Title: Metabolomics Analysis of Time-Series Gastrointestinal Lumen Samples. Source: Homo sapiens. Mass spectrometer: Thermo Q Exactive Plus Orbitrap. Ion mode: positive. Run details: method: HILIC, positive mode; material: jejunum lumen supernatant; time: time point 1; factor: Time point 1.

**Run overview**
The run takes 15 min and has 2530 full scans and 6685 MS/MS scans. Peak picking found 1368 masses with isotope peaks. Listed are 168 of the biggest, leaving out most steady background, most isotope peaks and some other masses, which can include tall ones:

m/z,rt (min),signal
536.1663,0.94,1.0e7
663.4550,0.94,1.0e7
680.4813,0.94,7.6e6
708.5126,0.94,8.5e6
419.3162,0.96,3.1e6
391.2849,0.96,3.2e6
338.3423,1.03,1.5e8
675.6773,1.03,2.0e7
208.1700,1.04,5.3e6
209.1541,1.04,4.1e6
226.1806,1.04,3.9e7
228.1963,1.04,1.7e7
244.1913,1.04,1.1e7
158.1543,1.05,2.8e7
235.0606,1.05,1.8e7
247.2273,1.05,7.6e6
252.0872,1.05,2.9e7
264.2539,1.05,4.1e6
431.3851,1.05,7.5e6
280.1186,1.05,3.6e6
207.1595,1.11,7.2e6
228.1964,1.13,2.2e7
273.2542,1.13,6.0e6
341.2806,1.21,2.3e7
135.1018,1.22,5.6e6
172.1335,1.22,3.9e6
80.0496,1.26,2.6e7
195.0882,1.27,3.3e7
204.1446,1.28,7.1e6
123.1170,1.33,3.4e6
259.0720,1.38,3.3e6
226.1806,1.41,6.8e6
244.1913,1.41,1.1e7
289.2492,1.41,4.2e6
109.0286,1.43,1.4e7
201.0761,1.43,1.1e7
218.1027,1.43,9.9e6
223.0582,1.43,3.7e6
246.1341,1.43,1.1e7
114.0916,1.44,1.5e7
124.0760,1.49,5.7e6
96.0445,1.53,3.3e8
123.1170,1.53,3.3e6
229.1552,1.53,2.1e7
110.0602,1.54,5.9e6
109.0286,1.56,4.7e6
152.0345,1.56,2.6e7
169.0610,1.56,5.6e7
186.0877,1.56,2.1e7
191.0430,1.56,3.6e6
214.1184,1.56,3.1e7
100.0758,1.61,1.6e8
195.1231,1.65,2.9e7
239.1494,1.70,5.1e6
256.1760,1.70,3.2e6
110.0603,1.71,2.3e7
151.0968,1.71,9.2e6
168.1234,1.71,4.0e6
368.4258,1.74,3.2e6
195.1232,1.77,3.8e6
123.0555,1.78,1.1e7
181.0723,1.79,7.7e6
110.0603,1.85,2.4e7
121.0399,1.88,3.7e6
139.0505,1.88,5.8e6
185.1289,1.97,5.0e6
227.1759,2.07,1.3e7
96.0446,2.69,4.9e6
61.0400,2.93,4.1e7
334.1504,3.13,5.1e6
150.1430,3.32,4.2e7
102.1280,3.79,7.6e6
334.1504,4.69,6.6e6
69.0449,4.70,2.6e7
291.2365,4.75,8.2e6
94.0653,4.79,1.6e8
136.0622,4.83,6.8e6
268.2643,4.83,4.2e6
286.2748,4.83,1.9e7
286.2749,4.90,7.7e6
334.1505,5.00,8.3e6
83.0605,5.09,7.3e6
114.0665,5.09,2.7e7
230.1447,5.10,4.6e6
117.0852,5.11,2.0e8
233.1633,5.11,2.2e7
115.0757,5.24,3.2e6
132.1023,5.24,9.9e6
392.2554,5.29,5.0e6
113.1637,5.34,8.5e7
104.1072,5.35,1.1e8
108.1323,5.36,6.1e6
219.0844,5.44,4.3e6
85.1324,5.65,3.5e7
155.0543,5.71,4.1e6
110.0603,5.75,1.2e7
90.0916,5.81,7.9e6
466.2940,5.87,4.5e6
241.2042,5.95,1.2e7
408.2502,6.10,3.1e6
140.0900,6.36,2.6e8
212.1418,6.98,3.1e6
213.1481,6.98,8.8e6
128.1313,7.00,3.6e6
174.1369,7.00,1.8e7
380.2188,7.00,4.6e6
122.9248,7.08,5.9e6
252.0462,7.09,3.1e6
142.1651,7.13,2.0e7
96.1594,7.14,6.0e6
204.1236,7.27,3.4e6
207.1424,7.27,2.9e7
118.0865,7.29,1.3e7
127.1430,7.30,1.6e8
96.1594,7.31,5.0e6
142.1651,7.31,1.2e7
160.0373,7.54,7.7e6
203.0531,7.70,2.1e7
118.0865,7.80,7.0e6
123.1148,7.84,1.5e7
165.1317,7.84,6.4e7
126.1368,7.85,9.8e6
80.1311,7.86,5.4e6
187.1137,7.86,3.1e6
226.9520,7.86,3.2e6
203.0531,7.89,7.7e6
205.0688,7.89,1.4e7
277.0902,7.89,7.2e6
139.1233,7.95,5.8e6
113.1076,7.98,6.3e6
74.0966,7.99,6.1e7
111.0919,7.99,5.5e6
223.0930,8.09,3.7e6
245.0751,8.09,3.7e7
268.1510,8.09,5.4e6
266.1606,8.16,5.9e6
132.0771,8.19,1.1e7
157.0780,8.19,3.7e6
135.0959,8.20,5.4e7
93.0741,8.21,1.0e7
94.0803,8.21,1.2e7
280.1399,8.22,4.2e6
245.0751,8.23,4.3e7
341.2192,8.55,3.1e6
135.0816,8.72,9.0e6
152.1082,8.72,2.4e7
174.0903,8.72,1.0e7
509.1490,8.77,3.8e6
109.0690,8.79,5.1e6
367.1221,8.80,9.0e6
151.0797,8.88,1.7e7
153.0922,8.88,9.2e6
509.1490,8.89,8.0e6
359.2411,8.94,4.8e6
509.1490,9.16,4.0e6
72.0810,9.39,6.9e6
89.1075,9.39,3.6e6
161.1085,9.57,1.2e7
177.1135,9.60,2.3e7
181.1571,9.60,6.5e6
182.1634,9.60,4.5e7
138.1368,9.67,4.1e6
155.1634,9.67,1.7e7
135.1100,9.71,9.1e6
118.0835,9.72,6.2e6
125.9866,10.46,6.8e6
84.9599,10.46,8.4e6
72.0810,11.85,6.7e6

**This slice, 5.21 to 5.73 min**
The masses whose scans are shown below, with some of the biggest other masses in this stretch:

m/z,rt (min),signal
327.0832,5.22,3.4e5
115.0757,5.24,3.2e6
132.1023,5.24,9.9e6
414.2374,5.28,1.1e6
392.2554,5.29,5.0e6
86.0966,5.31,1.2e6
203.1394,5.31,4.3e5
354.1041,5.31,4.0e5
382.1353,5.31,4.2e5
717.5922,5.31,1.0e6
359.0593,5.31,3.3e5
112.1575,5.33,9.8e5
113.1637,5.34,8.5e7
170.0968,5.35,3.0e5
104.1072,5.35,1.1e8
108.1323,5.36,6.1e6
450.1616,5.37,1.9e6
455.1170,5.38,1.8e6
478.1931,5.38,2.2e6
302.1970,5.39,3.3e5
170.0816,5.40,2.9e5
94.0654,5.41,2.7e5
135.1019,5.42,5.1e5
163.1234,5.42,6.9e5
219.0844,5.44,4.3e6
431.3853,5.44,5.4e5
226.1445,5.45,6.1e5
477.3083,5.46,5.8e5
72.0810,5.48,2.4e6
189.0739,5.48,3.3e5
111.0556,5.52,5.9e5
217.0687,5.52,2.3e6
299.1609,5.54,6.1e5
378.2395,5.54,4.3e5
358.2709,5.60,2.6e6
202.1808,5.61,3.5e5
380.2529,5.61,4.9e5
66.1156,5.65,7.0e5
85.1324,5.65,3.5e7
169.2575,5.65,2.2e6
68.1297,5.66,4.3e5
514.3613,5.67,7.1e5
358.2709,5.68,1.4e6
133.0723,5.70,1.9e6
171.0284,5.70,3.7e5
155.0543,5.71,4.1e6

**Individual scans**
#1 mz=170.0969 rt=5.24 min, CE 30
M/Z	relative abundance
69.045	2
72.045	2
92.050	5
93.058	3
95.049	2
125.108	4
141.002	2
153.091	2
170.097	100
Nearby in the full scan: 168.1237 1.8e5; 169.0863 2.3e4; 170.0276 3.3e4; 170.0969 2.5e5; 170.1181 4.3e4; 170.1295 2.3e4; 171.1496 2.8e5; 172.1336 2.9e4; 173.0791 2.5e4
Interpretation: The ion is C12H12N+.

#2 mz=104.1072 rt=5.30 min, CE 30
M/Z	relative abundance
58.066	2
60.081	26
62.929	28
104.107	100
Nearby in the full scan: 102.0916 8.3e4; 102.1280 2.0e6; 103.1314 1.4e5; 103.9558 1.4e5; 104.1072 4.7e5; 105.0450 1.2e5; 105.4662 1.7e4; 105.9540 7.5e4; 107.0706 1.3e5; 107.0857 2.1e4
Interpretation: Best structure, with high confidence: Choline, C[N+](C)(C)CCO (C5H14NO, [M]+).

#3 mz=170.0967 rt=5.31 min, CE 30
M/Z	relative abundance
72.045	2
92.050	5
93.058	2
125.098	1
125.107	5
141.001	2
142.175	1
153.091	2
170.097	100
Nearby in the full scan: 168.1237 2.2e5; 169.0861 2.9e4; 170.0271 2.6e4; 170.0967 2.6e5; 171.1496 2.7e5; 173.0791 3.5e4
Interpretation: The ion is C12H12N+.

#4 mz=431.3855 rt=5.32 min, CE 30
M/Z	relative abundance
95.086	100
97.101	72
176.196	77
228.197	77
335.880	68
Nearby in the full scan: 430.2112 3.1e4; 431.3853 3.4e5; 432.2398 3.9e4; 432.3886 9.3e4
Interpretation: Ion formula probably C24H51N2O4+.
Annotated peaks: 95.086 = C7H11+; 97.101 = C7H13+; 228.197 = C13H26NO2+

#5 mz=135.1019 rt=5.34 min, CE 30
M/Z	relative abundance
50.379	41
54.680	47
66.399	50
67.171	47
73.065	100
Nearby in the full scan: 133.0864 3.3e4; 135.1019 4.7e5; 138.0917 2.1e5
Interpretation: The ion is C6H15O3+. This scan alone may not settle the call. Some main peaks are unassigned, so the spectrum may be mixed.

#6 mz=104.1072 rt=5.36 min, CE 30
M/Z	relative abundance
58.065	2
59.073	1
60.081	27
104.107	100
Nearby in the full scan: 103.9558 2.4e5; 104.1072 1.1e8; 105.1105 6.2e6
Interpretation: Best structure, with high confidence: Choline, C[N+](C)(C)CCO (C5H14NO, [M]+).
Candidates for C5H14NO [M]+, with the chance of each: Choline, C[N+](C)(C)CCO, p=0.93; something else, p=0.07
Annotated peaks: 58.065 = C3H8N+ dimethyliminium; 60.081 = C3H10N+ protonated trimethylamine; 104.107 = precursor

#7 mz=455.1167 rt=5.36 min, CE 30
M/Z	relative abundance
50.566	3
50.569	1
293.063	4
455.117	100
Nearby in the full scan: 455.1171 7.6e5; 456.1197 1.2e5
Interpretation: The ion is C18H24NaO12+. This scan alone may not settle the call.

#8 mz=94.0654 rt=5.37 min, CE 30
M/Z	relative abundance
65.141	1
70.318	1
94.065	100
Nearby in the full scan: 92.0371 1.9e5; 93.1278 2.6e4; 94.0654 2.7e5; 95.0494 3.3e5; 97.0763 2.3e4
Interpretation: The ion is C6H8N+. This scan alone may not settle the call.

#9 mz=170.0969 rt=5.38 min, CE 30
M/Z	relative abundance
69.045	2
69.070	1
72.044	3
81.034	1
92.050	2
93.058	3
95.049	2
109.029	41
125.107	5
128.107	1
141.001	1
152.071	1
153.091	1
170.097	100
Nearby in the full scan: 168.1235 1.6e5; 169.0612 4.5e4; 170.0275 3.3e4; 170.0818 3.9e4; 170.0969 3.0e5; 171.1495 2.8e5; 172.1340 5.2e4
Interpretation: The ion is C12H12N+.

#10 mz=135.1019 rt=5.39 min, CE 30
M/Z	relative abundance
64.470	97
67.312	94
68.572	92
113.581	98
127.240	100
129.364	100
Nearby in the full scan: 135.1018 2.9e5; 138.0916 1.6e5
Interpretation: The ion is C6H15O3+. This scan alone may not settle the call. Some main peaks are unassigned, so the spectrum may be mixed.

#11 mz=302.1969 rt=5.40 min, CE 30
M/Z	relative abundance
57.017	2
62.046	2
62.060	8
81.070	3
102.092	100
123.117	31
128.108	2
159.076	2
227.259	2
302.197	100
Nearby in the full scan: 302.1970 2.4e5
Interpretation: [M+H]+ of C15H27NO5; best candidate, uncertain: CC1(C)CC(OC(=O)CCC(=O)O)CC(C)(C)N1CCO.
Candidates for C15H27NO5 [M+H]+, with the chance of each: CC1(C)CC(OC(=O)CCC(=O)O)CC(C)(C)N1CCO, p=0.64; CC1(C)CC(O)CC(C)(C)N1CCOC(=O)CCC(=O)O, p=0.05; CCON1C(C)(C)CC(OC(=O)CCC(=O)O)CC1(C)C, p=0.04; CC(O)N1C(C)(C)CC(OC(=O)CCC(=O)O)CC1(C)C, p=0.03; something else, p=0.24
Annotated peaks: 62.060 = C2H8NO+; 102.092 = C5H12NO+; 123.117 = C9H15+; 302.197 = precursor

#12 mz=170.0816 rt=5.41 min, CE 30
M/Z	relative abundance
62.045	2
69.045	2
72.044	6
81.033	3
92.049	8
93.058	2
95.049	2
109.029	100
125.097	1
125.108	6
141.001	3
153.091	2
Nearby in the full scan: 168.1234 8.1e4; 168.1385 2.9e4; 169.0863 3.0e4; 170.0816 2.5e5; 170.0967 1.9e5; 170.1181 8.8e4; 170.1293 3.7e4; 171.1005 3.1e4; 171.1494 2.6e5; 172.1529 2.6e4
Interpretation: The ion is C8H12NO3+.
Annotated peaks: 72.044 = C3H6NO+; 92.049 = C6H6N+; 109.029 = C6H5O2+

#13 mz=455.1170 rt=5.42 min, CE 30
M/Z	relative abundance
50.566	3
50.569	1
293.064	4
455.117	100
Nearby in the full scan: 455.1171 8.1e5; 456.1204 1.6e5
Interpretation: The ion is C18H24NaO12+. This scan alone may not settle the call.

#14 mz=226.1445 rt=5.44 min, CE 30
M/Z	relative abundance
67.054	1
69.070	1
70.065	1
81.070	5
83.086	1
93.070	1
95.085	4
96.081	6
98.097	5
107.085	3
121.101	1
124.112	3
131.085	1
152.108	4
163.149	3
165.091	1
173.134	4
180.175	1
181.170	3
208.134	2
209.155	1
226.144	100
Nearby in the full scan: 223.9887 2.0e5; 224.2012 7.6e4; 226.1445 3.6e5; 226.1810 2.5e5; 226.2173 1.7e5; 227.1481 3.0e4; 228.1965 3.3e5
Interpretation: The ion is C12H20NO3+.
Annotated peaks: 67.054 = C5H7+; 69.070 = C5H9+; 70.065 = C4H8N+; 81.070 = C6H9+; 83.086 = C6H11+; 93.070 = C7H9+; 95.085 = C7H11+; 96.081 = C6H10N+; 98.097 = C6H12N+; 107.085 = C8H11+; 121.101 = C9H13+; 124.112 = C8H14N+; 131.085 = C10H11+; 152.108 = C9H14NO+; 165.091 = C10H13O2+; 208.134 = C12H18NO2+; 226.144 = precursor

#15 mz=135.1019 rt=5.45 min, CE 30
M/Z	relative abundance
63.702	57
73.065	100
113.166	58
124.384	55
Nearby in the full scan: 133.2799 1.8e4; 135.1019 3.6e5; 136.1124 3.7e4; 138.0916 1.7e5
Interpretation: The ion is C6H15O3+. This scan alone may not settle the call. Some main peaks are unassigned, so the spectrum may be mixed.

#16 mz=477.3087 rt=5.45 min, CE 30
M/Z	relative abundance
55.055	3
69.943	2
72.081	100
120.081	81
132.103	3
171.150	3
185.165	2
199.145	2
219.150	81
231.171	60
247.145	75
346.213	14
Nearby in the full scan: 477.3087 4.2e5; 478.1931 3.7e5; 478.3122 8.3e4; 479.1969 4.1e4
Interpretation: Ion C25H41N4O5+, likely [M+H]+ of C25H40N4O5; structure open.
Candidates for C25H40N4O5 [M+H]+, with the chance of each: CC(C)CC(NC(=O)C(NC(=O)C(NC(=O)C(N)Cc1ccccc1)C(C)C)C(C)C)C(=O)O (in silico), p=0.11; CCC(C)C(NC(=O)C(NC(=O)C(NC(=O)C(N)Cc1ccccc1)C(C)C)C(C)C)C(=O)O (in silico), p=0.03; something else, p=0.86
Annotated peaks: 72.081 = C4H10N+; 120.081 = C8H10N+; 219.150 = C13H19N2O+; 231.171 = C11H23N2O3+; 247.145 = C14H19N2O2+; 346.213 = C19H28N3O3+

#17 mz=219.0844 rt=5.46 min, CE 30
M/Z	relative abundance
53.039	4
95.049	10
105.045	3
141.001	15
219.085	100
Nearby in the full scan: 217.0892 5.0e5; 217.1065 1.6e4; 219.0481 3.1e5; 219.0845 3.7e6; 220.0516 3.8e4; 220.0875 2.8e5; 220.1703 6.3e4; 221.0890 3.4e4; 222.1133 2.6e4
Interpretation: Ion formula probably C7H16NaO6+. Another ion of the same compound would help confirm this.

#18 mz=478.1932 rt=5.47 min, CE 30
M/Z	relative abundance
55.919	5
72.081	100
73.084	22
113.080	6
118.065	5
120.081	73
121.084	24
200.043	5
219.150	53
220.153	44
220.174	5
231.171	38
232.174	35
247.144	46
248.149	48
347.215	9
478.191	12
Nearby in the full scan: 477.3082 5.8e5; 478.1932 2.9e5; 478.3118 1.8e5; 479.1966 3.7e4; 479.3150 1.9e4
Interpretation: Ion formula probably C20H32NO12+. This spectrum alone may not be enough to confirm it.

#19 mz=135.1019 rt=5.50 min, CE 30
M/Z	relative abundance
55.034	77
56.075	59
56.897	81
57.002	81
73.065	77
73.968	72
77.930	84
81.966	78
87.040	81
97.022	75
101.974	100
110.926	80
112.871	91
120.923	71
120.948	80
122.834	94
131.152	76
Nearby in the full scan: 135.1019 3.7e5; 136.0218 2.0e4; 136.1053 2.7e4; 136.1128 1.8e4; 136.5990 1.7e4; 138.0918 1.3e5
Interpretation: Ion formula probably C6H15O3+. Some main peaks are unassigned, so the spectrum may be mixed.

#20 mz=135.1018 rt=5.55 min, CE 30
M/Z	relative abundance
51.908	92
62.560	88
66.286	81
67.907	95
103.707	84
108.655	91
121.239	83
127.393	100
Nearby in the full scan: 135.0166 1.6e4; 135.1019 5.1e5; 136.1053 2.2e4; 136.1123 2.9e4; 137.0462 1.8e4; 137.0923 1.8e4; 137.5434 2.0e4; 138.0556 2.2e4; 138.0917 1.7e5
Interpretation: Ion formula probably C6H15O3+. This scan alone may not settle the call. Some main peaks are unassigned, so the spectrum may be mixed.

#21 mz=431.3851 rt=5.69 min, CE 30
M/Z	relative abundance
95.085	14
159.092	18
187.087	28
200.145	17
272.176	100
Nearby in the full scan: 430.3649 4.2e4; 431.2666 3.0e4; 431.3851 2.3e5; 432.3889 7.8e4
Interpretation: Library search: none. No confident formula. By mass alone: 159.092 C10H11N2+, 95.085 C7H11+.

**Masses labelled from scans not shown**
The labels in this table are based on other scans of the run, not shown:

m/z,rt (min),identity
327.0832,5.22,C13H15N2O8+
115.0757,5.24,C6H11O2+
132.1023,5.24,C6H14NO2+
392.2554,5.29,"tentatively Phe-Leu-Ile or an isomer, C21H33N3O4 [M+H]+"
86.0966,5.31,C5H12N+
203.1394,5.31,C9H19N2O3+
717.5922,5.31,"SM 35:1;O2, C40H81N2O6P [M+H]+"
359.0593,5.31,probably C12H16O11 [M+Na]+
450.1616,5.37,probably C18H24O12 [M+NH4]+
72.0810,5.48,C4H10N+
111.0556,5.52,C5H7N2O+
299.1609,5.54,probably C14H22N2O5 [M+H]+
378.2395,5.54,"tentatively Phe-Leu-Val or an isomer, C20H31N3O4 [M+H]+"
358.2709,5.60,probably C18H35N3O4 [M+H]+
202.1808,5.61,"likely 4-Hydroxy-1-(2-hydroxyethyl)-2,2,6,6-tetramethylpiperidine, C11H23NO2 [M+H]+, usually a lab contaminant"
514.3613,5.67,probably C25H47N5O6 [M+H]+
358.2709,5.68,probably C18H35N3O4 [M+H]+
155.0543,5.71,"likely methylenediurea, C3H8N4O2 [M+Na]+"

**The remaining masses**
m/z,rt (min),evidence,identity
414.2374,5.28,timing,probably [M+Na]+ of the molecule that gives 392.2554 (tentatively Phe-Leu-Ile or an isomer)
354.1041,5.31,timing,probably [M+NH4]+ of the molecule that gives 359.0593 (C12H16O11)
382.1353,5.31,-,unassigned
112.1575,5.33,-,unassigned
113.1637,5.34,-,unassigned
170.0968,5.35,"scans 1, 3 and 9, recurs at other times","probably C12H12N+ (perhaps background, or a peak's tail)"
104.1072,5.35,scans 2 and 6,"likely Choline, C5H14NO [M]+"
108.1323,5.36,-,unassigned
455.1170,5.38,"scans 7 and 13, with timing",probably [M+Na]+ of the molecule that gives 450.1616 (C18H24O12)
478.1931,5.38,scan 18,tentatively C20H32NO12+
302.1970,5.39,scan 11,"tentatively CC1(C)CC(OC(=O)CCC(=O)O)CC(C)(C)N1CCO, C15H27NO5 [M+H]+, usually a lab contaminant"
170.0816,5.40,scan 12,C8H12NO3+
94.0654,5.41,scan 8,probably C6H8N+
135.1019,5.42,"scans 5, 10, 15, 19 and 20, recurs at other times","probably C6H15O3+ (the spectrum may be mixed) (perhaps background, or a peak's tail)"
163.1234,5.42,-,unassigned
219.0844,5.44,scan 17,tentatively C7H16NaO6+
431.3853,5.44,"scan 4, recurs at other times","tentatively C24H51N2O4+ (perhaps background, or a peak's tail)"
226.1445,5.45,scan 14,C12H20NO3+
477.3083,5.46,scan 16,probably C25H40N4O5 [M+H]+
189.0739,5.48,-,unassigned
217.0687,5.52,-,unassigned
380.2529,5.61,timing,probably [M+Na]+ of the molecule that gives 358.2709 (C18H35N3O4)
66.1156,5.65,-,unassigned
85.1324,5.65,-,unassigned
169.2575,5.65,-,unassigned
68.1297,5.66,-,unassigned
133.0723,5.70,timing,probably [M+H]+ of the molecule that gives 155.0543 (likely methylenediurea)
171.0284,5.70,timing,probably [M+K]+ of the molecule that gives 155.0543 (likely methylenediurea)

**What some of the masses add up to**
- At 5.29 min, 2 masses probably come from one molecule, tentatively Phe-Leu-Ile or an isomer (C21H33N3O4): 392.2554 [M+H]+ and 414.2374 [M+Na]+.
- At 5.31 min, 2 masses probably come from one molecule, C12H16O11: 359.0593 [M+Na]+ and 354.1041 [M+NH4]+.
- At 5.37 min, 2 masses probably come from one molecule, C18H24O12: 450.1616 [M+NH4]+ and 455.1170 [M+Na]+.
- At 5.60 min, 2 masses probably come from one molecule, C18H35N3O4: 358.2709 [M+H]+ and 380.2529 [M+Na]+.
- At 5.71 min, 3 masses probably come from one molecule, likely methylenediurea (C3H8N4O2): 155.0543 [M+Na]+, 133.0723 [M+H]+ and 171.0284 [M+K]+.